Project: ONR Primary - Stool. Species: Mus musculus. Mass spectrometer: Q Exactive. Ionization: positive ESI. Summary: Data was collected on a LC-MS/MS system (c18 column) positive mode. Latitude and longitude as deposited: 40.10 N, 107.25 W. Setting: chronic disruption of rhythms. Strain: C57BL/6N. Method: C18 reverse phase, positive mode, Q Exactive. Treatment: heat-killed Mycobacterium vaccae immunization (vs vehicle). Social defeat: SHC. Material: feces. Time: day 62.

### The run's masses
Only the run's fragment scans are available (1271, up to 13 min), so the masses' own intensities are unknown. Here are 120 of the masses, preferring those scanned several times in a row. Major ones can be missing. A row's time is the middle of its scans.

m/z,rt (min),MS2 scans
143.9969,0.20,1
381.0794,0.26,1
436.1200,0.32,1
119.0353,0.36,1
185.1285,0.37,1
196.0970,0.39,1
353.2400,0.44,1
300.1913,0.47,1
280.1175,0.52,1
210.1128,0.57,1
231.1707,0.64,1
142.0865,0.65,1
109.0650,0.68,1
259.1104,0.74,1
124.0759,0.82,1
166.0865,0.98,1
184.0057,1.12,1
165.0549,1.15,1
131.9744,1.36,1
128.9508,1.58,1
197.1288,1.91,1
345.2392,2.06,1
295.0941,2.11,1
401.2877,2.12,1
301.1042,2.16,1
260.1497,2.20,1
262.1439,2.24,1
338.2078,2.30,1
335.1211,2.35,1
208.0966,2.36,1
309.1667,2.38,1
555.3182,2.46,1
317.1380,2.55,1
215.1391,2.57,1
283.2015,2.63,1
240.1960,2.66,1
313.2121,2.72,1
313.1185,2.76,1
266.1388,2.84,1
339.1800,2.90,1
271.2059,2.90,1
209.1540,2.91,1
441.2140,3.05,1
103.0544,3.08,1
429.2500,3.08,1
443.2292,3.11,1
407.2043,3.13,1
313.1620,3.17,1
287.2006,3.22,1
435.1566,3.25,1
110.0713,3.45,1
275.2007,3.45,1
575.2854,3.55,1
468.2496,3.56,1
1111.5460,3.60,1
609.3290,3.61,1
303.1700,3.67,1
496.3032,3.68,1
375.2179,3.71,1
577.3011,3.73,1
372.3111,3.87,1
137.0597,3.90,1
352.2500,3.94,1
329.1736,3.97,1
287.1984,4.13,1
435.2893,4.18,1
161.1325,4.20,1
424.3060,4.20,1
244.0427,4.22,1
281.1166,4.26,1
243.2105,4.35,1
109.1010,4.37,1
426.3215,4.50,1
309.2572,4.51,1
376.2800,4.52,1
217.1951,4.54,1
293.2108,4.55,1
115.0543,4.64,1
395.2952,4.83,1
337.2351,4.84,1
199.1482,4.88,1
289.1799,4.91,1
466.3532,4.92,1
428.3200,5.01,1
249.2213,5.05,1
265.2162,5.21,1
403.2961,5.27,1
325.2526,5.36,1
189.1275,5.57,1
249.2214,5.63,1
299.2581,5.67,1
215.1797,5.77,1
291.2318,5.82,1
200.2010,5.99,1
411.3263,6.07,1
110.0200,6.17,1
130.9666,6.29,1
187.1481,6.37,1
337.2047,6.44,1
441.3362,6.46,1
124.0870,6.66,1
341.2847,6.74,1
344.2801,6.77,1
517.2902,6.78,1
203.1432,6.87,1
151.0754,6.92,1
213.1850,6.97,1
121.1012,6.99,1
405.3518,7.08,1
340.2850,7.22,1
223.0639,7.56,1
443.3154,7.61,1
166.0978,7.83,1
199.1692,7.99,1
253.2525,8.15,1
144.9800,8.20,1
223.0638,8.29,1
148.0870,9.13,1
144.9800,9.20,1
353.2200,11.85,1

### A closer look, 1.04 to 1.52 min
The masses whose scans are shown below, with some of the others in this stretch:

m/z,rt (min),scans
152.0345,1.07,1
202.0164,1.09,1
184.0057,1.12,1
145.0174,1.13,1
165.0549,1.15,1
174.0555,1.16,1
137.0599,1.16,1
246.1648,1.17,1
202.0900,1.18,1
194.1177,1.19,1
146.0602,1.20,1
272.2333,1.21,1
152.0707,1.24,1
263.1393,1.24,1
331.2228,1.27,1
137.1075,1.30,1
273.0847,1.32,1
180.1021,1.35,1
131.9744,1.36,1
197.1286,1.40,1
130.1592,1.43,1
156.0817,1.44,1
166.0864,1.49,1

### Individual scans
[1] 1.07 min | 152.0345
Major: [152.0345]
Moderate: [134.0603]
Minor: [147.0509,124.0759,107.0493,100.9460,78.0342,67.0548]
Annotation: Composition C7H6NO3+; not identified further. A better scan would help confirm this.

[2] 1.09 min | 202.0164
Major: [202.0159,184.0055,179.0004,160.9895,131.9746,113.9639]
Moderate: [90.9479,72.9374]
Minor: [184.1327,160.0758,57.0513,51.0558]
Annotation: Probably not a sample metabolite as such: iron adduct ion, FeC6H12NO3+.

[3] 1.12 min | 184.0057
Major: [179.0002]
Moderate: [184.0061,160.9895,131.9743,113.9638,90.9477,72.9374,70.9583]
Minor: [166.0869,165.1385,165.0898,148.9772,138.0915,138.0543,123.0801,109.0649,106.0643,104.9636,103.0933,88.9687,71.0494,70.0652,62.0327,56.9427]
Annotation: Reads as inorganic or metal-containing ion.

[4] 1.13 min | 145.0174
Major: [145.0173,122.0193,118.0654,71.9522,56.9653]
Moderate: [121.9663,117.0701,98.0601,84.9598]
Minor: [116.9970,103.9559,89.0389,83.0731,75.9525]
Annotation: Unknown.

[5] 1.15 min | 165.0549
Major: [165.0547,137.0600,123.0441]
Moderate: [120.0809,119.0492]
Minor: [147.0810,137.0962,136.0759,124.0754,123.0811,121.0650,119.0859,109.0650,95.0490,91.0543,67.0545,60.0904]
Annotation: The ion is best explained as C9H9O3+.
Assigned peaks: m/z 165.0547 precursor; m/z 137.0600 C8H9O2+ (CO lost); m/z 123.0441 C7H7O2+ (C2H2O lost); m/z 119.0492 C8H7O+ (CH2O2 lost); m/z 109.0650 C7H9O+ (C2O2 lost)

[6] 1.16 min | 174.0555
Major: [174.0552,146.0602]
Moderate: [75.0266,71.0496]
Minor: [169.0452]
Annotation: [M+H]+ of C10H7NO2; best candidate, uncertain: 2-quinolinecarboxylic acid, O=C(O)c1ccc2ccccc2n1.
Structure candidates for C10H7NO2 [M+H]+, most likely first: 61% 2-quinolinecarboxylic acid, O=C(O)c1ccc2ccccc2n1; 39% something else
Assigned peaks: m/z 174.0552 precursor; m/z 146.0602 C9H8NO+ (CO lost)

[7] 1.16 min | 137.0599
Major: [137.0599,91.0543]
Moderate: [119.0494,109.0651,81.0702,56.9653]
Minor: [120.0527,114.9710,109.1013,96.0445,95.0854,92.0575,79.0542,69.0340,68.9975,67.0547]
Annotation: Composition C8H9O2+; not identified further.
Assigned peaks: m/z 137.0599 precursor; m/z 119.0494 C8H7O+ (H2O lost); m/z 109.0651 C7H9O+ (CO lost); m/z 91.0543 C7H7+ (CH2O2 lost); m/z 81.0702 C6H9+ (C2O2 lost); m/z 79.0542 C6H7+ (C2H2O2 lost); m/z 69.0340 C4H5O+ (C4H4O lost); m/z 68.9975 C3HO2+ (C5H8 lost); m/z 67.0547 C5H7+ (C3H2O2 lost)

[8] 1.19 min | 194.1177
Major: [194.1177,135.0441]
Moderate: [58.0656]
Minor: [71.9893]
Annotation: Likely formula C11H15NO2 ([M+H]+, ion C11H16NO2+).
Structure candidates for C11H15NO2 [M+H]+, most likely first: 11% 1,3-Benzodioxolylbutanamine, CCC(N)Cc1ccc2c(c1)OCO2; 7% CNC(C)Cc1cccc(C(=O)O)c1 (in silico); 5% 3-[[ethyl(methyl)amino]methyl]benzoic acid, CCN(C)Cc1cccc(C(=O)O)c1; 77% something else
Assigned peaks: m/z 194.1177 precursor; m/z 135.0441 C8H7O2+ (C3H9N lost); m/z 58.0656 C3H8N+

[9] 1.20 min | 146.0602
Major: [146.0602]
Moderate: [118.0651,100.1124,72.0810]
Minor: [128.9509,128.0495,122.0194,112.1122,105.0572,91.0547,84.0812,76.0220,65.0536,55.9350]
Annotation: Composition C9H8NO+; not identified further.

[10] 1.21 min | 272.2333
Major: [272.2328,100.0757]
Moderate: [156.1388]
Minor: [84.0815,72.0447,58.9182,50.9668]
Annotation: Likely formula C14H29N3O2 ([M+H]+, ion C14H30N3O2+).
Structure candidates for C14H29N3O2 [M+H]+, most likely first: 17% CCCCC(=O)NCCCCNCCCNC(C)=O (in silico); 3% CCC(C)C(=O)NCCCCNCCCNC(C)=O (in silico); 80% something else
Assigned peaks: m/z 272.2328 precursor; m/z 156.1388 C9H18NO+; m/z 100.0757 C5H10NO+; m/z 84.0815 C5H10N+; m/z 72.0447 C3H6NO+

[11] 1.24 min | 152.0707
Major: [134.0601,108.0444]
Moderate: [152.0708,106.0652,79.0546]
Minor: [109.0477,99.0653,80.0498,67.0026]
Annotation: Composition C8H10NO2+; not identified further.
Structure candidates for C8H11NO3 [M+H-H2O]+, most likely first: 40% 1-(2-hydroxyethyl)-5-(hydroxymethyl)pyrrole-2-carbaldehyde, O=Cc1ccc(CO)n1CCO; 60% something else
Assigned peaks: m/z 152.0708 precursor; m/z 134.0601 C8H8NO+ (H2O lost); m/z 108.0444 C6H6NO+ (C2H4O lost); m/z 106.0652 C7H8N+ (CH2O2 lost); m/z 80.0498 C5H6N+ (C3H4O2 lost); m/z 79.0546 C6H7+ (C2H3NO2 lost)

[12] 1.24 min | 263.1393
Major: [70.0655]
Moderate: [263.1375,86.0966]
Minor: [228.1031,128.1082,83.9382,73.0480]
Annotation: Tentative composition C14H19N2O3+.
Structure candidates for C14H18N2O3 [M+H]+, most likely first: 23% Prolylyphenylalanine, O=C(O)C(Cc1ccccc1)NC(=O)C1CCCN1; 77% something else
Assigned peaks: m/z 263.1375 precursor; m/z 228.1031 C14H14NO2+ (H2O + NH3 lost); m/z 128.1082 C7H14NO+; m/z 86.0966 C5H12N+; m/z 70.0655 C4H8N+

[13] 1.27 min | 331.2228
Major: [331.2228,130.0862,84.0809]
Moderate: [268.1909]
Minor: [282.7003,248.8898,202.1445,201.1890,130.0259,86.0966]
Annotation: Likely formula C16H30N2O5 ([M+H]+, ion C16H31N2O5+). Likely class: Carboxylic acids and derivatives.
Structure candidates for C16H30N2O5 [M+H]+, most likely first: 12% NC(CCCCNC(=O)CCCCCCCCC(=O)O)C(=O)O (in silico); 7% NCCCCC(NC(=O)CCCCCCCCC(=O)O)C(=O)O (in silico); 81% something else
Assigned peaks: m/z 331.2228 precursor; m/z 268.1909 C15H26NO3+ (CH5NO2 lost); m/z 202.1445 C10H20NO3+; m/z 130.0862 C6H12NO2+; m/z 86.0966 C5H12N+; m/z 84.0809 C5H10N+

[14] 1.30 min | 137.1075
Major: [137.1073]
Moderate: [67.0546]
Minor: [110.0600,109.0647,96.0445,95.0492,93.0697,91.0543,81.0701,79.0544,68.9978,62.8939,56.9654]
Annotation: Likely formula C8H12N2 ([M+H]+, ion C8H13N2+). A better scan would help confirm this.
Assigned peaks: m/z 137.1073 precursor; m/z 93.0697 C7H9+ (CH4N2 lost); m/z 91.0543 C7H7+ (CH6N2 lost); m/z 81.0701 C6H9+ (C2H4N2 lost); m/z 79.0544 C6H7+ (C2H6N2 lost); m/z 67.0546 C5H7+ (C3H6N2 lost)

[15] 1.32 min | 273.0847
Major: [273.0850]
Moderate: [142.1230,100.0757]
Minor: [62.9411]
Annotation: Composition C12H14N2NaO4+; not identified further. This ion alone may not settle the call.
Assigned peaks: m/z 273.0850 precursor; m/z 100.0757 C5H10NO+

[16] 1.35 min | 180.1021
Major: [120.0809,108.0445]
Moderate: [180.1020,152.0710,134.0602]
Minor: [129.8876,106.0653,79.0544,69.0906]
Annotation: Likely formula C10H13NO2 ([M+H]+, ion C10H14NO2+).
Structure candidates for C10H13NO2 [M+H]+, most likely first: 6% N-[4-(2-hydroxyethyl)phenyl]acetamide, CC(=O)Nc1ccc(CCO)cc1; 4% Methyl l-phenylalaninate, COC(=O)C(N)Cc1ccccc1; 90% something else
Assigned peaks: m/z 180.1020 precursor; m/z 152.0710 C8H10NO2+ (C2H4 lost); m/z 134.0602 C8H8NO+ (C2H6O lost); m/z 120.0809 C8H10N+ (C2H4O2 lost); m/z 108.0445 C6H6NO+ (C4H8O lost); m/z 106.0653 C7H8N+ (C3H6O2 lost); m/z 79.0544 C6H7+

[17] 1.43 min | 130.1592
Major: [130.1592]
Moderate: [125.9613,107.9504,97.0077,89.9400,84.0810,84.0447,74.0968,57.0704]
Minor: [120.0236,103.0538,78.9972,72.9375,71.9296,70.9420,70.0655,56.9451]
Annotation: Composition C8H20N+; not identified further.

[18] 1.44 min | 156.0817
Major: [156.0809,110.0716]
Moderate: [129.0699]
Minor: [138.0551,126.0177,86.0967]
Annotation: Mass differences fit HCN to 129.0699. By mass alone: 129.0699 C10H9+.

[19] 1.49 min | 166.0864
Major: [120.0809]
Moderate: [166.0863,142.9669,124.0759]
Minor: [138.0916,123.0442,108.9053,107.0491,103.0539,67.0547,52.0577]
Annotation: Likely formula C9H11NO2 ([M+H]+, ion C9H12NO2+).
Structure candidates for C9H11NO2 [M+H]+, most likely first: 39% Phenylalanine, NC(Cc1ccccc1)C(=O)O; 61% something else
Assigned peaks: m/z 166.0863 precursor; m/z 124.0759 C7H10NO+ (C2H2O lost); m/z 123.0442 C7H7O2+ (C2H5N lost); m/z 120.0809 C8H10N+ (CH2O2 lost); m/z 107.0491 C7H7O+ (C2H5NO lost)

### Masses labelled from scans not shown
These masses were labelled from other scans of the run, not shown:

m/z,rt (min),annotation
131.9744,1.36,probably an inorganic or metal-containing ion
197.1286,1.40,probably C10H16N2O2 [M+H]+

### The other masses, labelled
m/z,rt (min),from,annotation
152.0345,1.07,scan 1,probably C7H6NO3+
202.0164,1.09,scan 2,probably an iron adduct ion
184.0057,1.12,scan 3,probably an inorganic or metal-containing ion
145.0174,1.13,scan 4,unlabelled
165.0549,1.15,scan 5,C9H9O3+
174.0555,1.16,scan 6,"tentatively 2-quinolinecarboxylic acid, C10H7NO2 [M+H]+"
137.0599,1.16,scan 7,C8H9O2+
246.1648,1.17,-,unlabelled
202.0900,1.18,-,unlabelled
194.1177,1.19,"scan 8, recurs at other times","probably C11H15NO2 [M+H]+ (perhaps background, or a peak's tail)"
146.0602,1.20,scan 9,probably C9H8NO+
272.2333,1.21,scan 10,probably C14H29N3O2 [M+H]+
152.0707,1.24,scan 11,C8H10NO2+
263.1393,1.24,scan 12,tentatively C14H19N2O3+
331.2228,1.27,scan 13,probably C16H30N2O5 [M+H]+
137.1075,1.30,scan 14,probably C8H12N2 [M+H]+
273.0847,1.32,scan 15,probably C12H14N2NaO4+
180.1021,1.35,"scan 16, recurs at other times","probably C10H13NO2 [M+H]+ (perhaps background, or a peak's tail)"
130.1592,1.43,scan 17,probably C8H20N+
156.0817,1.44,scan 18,unlabelled
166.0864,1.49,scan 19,probably C9H11NO2 [M+H]+